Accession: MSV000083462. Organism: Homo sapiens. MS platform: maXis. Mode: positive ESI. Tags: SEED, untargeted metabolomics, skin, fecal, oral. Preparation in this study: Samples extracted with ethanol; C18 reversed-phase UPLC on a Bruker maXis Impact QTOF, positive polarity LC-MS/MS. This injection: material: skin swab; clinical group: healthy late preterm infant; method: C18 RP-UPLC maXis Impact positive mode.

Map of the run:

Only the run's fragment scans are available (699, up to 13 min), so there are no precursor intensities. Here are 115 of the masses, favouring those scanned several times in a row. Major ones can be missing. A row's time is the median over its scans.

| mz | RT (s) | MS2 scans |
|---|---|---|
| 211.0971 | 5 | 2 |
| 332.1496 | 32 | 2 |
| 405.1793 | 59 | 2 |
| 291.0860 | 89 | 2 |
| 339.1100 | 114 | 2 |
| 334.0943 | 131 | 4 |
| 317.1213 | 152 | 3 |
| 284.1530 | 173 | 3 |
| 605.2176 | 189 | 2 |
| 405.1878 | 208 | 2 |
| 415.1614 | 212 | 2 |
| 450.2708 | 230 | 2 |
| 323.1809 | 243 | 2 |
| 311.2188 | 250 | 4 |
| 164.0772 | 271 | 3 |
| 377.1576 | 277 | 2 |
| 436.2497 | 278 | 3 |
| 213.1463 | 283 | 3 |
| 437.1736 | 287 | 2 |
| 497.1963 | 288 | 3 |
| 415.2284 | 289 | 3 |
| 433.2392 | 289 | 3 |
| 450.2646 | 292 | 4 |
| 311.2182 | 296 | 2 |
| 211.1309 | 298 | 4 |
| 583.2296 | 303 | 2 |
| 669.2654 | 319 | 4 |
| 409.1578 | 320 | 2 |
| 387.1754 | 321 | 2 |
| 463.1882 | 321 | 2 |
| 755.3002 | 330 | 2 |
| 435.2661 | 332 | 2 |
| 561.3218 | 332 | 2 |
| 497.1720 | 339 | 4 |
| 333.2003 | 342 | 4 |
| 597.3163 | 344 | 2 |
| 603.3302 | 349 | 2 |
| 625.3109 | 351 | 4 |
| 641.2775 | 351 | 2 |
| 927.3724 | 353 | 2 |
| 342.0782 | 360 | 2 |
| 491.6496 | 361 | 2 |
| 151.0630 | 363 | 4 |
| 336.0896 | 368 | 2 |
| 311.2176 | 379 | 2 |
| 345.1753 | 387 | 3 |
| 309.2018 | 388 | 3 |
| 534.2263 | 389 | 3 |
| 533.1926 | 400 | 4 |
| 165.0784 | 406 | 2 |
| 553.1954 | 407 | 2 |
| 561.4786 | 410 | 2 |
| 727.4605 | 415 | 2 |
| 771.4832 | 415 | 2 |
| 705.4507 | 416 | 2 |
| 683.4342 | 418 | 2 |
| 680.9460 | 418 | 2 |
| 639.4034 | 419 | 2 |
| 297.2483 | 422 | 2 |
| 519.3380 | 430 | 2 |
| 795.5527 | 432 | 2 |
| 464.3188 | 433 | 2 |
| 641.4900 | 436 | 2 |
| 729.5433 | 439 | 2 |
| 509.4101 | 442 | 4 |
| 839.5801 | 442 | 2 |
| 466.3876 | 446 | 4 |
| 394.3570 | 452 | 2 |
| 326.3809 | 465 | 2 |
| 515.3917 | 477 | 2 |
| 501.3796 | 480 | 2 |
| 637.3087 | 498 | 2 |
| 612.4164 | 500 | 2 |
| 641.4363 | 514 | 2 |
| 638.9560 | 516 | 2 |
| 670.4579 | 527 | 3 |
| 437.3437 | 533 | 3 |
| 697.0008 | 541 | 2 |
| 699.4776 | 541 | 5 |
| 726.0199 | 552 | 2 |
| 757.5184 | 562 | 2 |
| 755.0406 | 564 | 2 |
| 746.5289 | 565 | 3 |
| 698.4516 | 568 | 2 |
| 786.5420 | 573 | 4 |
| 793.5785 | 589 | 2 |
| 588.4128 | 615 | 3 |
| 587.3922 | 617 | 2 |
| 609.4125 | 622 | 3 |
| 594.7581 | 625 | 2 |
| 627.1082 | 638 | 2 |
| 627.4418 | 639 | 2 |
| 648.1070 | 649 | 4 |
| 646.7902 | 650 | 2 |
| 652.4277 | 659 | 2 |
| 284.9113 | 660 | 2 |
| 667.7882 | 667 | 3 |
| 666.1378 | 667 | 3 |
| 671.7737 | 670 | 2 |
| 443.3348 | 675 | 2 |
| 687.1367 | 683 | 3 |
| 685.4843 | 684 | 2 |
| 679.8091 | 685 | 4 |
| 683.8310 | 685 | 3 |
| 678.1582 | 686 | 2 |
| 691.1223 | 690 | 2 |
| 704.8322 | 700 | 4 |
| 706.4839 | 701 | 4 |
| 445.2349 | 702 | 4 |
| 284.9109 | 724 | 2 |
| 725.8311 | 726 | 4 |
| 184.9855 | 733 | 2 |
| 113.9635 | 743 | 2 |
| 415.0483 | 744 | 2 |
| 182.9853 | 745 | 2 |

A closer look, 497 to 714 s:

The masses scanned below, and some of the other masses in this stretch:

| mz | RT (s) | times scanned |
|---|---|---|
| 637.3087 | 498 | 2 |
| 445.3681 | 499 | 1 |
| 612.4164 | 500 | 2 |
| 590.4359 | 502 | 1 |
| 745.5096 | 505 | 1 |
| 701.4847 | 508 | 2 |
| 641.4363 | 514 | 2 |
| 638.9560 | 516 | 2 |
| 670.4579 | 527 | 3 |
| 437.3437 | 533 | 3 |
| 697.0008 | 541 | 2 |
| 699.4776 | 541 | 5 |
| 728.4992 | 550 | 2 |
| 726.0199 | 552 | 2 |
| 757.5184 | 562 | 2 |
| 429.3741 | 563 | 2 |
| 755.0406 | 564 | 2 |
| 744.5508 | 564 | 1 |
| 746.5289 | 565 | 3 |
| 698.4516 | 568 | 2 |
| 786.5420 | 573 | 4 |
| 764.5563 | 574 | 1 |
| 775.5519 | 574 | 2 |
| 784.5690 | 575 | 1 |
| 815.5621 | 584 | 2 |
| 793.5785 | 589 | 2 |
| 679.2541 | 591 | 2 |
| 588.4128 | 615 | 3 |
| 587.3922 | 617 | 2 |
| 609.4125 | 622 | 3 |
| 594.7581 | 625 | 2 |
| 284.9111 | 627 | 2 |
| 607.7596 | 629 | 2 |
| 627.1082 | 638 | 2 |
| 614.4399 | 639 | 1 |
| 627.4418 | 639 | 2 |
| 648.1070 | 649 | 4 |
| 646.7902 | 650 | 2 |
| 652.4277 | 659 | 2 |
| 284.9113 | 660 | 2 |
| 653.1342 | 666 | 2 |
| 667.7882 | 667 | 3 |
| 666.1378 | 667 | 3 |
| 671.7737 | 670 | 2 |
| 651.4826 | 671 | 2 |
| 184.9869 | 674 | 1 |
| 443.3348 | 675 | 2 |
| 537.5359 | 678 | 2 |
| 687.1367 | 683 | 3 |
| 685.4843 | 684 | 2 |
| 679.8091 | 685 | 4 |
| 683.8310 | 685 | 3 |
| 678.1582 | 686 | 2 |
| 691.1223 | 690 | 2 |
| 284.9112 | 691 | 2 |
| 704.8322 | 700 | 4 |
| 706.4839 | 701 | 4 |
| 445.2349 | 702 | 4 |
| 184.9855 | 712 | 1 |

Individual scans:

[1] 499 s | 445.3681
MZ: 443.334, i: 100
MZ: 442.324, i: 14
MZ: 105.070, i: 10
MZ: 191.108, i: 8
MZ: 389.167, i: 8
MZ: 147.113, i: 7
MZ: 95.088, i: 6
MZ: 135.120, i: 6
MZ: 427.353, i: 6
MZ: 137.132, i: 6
Ion formula C29H49O3+; adduct and structure open. A better scan would help confirm this. Some main peaks are unassigned, so the spectrum may be mixed.

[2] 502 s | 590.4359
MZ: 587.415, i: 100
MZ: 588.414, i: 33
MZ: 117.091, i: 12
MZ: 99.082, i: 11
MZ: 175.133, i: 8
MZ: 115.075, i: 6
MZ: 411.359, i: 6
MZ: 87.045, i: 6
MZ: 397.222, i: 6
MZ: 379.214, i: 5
Fragments with one fitting formula: 99.082 C6H11O+, 87.045 C4H7O2+. No confident formula. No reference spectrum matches.

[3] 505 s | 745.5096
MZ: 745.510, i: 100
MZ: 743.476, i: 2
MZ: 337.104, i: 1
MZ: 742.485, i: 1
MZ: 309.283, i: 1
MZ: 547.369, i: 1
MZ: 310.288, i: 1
Ion formula probably C38H74NaO12+. This ion alone may not settle the call.

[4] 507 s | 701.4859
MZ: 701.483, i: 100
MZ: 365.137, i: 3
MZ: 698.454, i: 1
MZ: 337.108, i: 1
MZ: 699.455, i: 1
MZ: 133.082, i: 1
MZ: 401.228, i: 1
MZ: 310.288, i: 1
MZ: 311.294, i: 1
Ion formula probably C36H70NaO11+. A better scan would help confirm this.

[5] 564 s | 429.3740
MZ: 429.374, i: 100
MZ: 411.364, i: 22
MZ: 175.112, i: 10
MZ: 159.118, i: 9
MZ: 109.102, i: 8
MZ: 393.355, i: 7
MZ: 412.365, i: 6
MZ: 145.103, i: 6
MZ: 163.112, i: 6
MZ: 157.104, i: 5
C29H49O2+; most likely C29H48O2 as [M+H]+. No structure assigned. Class: Steroids and steroid derivatives.
Peak formulas, by exact mass:
- 109.102 C8H13+
- 145.103 C11H13+
- 159.118 C12H15+
- 163.112 C11H15O+
- 175.112 C12H15O+
- 393.355 C29H45+ (loss of 2 H2O)
- 411.364 C29H47O+ (loss of H2O)
- 429.374 C29H49O2+ (precursor)
Structure candidates for C29H48O2 [M+H]+, most likely first:
- CCC(CCC(C)C1CCC2C3C(=O)C=C4CC(O)CCC4(C)C3CCC12C)C(C)C 18%
- CCC(CCC(C)C1CCC2C3C(C=O)=C4CC(O)CCC4(C)C3CCC12C)C(C)C 6%
- not listed 76%

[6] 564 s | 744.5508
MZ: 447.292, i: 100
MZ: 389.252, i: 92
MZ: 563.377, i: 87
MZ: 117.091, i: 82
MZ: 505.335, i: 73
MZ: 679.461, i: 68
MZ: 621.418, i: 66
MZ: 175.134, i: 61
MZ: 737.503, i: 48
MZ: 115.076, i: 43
Ion formula probably C41H79NO8P+. A better scan would help confirm this.

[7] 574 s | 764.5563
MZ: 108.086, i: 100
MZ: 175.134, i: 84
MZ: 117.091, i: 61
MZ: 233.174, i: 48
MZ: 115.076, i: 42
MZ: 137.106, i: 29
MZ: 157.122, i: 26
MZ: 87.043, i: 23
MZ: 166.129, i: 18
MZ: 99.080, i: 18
Ion formula probably C44H79NO7P+. A better scan would help confirm this.
Peak formulas, by exact mass:
- 87.043 C4H7O2+
- 99.080 C6H11O+
- 115.076 C6H11O2+
- 117.091 C6H13O2+
- 157.122 C9H17O2+
- 175.134 C9H19O3+
- 233.174 C12H25O4+

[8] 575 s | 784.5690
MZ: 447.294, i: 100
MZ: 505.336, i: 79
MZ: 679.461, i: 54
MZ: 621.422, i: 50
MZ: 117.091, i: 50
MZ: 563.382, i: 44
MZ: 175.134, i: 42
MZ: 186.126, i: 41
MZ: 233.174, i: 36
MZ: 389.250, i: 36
Ion formula probably C44H83NO6PS+. A better scan would help confirm this.

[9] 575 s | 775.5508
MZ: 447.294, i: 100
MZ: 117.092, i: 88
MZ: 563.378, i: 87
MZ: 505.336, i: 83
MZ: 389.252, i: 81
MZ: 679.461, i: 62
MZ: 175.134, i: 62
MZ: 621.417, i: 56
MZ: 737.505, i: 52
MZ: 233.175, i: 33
No confident formula. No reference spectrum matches.

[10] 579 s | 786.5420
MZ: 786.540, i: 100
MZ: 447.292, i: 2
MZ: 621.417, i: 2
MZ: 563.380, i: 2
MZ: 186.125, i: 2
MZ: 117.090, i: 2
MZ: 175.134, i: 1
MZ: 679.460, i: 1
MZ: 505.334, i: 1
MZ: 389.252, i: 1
Likely the lipid PC O-36:6 (C44H78NO7P, [M+Na]+). This ion alone may not settle the call.
Peak formulas, by exact mass:
- 117.090 C6H13O2+
- 175.134 C9H19O3+
- 186.125 C11H17NNa+
- 786.540 C44H78NNaO7P+ (precursor)

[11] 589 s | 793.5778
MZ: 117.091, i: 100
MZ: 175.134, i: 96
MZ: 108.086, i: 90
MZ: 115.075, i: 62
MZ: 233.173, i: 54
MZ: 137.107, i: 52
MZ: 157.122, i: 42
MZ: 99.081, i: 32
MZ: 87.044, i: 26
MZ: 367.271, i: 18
Ion formula probably C46H82O8P+. This ion alone may not settle the call.
Peak formulas, by exact mass:
- 87.044 C4H7O2+
- 99.081 C6H11O+
- 115.075 C6H11O2+
- 117.091 C6H13O2+
- 157.122 C9H17O2+
- 175.134 C9H19O3+
- 233.173 C12H25O4+

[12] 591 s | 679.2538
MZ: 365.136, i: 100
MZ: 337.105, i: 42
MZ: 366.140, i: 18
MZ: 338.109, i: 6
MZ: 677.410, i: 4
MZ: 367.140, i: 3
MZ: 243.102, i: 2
Candidate ion formulas, none certain: C40H39O10+, score 0.12. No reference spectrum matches.

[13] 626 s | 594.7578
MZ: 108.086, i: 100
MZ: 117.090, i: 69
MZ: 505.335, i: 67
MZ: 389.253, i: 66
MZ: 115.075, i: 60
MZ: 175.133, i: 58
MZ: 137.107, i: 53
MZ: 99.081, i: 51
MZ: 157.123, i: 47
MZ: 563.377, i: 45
No confident formula. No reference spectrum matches.

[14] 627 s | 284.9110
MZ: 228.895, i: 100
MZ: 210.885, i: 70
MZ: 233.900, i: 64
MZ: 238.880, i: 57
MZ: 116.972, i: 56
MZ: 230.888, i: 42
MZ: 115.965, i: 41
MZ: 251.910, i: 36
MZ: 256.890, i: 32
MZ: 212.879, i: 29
Reads as inorganic or metal-containing ion.

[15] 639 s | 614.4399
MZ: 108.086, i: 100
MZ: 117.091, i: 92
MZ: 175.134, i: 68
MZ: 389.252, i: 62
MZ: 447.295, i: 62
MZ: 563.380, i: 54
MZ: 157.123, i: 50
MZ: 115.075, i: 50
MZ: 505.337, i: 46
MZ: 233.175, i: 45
No confident formula. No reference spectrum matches.

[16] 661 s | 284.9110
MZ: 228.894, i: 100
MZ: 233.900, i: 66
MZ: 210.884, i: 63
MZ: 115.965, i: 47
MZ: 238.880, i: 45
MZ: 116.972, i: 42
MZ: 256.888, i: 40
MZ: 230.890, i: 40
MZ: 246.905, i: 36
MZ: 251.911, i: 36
Reads as inorganic or metal-containing ion.

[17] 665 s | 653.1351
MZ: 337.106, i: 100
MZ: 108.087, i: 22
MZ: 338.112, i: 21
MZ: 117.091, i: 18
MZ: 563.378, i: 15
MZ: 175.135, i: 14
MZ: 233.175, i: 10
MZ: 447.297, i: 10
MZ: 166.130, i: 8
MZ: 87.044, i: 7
Fragments with one fitting formula: 87.044 C4H7O2+. No confident formula. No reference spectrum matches.

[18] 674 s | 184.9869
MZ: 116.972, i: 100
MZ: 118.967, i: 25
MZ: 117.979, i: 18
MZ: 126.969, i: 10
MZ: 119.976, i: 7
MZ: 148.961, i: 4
Reads as inorganic or metal-containing ion.

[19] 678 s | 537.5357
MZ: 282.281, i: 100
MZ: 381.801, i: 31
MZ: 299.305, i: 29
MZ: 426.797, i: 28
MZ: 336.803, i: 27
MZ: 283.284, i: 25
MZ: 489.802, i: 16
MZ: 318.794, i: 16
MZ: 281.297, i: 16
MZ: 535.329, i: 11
[M+H]+ of C34H68N2O2; a weak lead is N-[2-(hexadecanoylamino)ethyl]hexadecanamide, CCCCCCCCCCCCCCCC(=O)NCCNC(=O)CCCCCCCCCCCCCCC or something close to it. Some main peaks are unassigned, so the spectrum may be mixed.

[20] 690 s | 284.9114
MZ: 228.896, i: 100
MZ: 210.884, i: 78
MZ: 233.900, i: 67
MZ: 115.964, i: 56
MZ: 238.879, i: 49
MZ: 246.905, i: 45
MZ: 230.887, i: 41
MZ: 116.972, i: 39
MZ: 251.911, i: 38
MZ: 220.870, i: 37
Reads as inorganic or metal-containing ion.

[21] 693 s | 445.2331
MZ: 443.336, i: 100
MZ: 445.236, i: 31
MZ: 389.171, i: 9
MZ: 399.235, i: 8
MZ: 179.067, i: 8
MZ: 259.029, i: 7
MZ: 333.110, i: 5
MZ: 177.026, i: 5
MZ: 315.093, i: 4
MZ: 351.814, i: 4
Ion formula C20H39NaO7P+; adduct and structure open. This ion alone may not settle the call. Some main peaks are unassigned, so the spectrum may be mixed.

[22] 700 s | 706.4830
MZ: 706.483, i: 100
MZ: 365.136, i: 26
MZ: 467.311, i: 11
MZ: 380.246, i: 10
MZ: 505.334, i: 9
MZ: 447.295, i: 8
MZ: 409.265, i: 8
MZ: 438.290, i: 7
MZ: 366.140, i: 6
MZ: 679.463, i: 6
Candidate ion formulas, none certain: C47H64NO4+, score 0.08. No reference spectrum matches.

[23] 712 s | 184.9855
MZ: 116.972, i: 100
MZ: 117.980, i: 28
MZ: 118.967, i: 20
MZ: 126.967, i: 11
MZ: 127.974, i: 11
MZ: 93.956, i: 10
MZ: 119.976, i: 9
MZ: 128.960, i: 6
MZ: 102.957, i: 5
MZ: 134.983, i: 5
Reads as inorganic or metal-containing ion.

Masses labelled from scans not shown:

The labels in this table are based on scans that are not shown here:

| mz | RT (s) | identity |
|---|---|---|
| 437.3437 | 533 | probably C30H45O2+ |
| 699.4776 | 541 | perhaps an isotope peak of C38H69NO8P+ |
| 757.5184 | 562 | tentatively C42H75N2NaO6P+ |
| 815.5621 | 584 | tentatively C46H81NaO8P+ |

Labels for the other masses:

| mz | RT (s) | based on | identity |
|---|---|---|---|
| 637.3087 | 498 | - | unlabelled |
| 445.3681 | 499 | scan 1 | probably C29H49O3+ (the spectrum may be mixed) |
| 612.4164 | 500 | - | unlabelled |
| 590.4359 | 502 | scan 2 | unlabelled |
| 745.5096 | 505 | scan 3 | tentatively C38H74NaO12+ |
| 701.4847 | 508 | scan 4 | tentatively C36H70NaO11+ |
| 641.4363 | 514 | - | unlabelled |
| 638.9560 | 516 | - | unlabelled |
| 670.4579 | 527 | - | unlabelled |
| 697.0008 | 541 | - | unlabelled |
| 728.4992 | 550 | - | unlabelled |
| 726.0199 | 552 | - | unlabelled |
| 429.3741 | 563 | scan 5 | probably C29H48O2 [M+H]+ |
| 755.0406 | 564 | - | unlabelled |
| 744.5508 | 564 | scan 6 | tentatively C41H79NO8P+ |
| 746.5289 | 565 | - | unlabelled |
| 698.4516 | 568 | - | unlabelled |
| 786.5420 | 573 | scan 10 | likely PC O-36:6, C44H78NO7P [M+Na]+ |
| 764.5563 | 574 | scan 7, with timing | probably [M+H]+ of the molecule that gives 786.5420 (likely PC O-36:6) |
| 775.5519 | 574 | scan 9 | unlabelled |
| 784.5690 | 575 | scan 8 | tentatively C44H83NO6PS+ |
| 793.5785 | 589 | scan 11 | tentatively C46H82O8P+ |
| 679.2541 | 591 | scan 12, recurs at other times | unlabelled (perhaps background, or a peak's tail) |
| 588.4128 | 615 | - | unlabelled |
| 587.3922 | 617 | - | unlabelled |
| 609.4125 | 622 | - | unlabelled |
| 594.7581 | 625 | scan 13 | unlabelled |
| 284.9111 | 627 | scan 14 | probably an inorganic or metal-containing ion |
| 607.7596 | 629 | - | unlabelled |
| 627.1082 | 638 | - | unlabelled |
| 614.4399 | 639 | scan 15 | unlabelled |
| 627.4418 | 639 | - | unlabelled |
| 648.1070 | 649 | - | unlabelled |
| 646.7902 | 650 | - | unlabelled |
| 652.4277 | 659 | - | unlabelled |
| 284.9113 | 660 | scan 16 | probably an inorganic or metal-containing ion |
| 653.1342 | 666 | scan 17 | unlabelled |
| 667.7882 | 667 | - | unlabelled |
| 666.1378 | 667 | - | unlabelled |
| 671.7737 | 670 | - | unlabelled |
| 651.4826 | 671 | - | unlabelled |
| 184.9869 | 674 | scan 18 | probably an inorganic or metal-containing ion |
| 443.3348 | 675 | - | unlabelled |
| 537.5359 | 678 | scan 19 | tentatively N-[2-(hexadecanoylamino)ethyl]hexadecanamide or an isomer, C34H68N2O2 [M+H]+ (the spectrum may be mixed), usually a lab contaminant |
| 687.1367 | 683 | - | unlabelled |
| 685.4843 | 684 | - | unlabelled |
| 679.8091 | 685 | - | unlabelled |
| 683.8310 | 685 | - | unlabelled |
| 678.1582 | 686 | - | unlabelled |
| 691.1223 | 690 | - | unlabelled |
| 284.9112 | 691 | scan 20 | probably an inorganic or metal-containing ion |
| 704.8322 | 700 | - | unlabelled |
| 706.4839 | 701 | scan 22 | unlabelled |
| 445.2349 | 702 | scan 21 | probably C20H39NaO7P+ (the spectrum may be mixed) |
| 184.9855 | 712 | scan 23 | probably an inorganic or metal-containing ion |

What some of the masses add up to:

- At 573 s, 2 masses probably come from one molecule, likely PC O-36:6 (C44H78NO7P): 786.5420 [M+Na]+ and 764.5563 [M+H]+.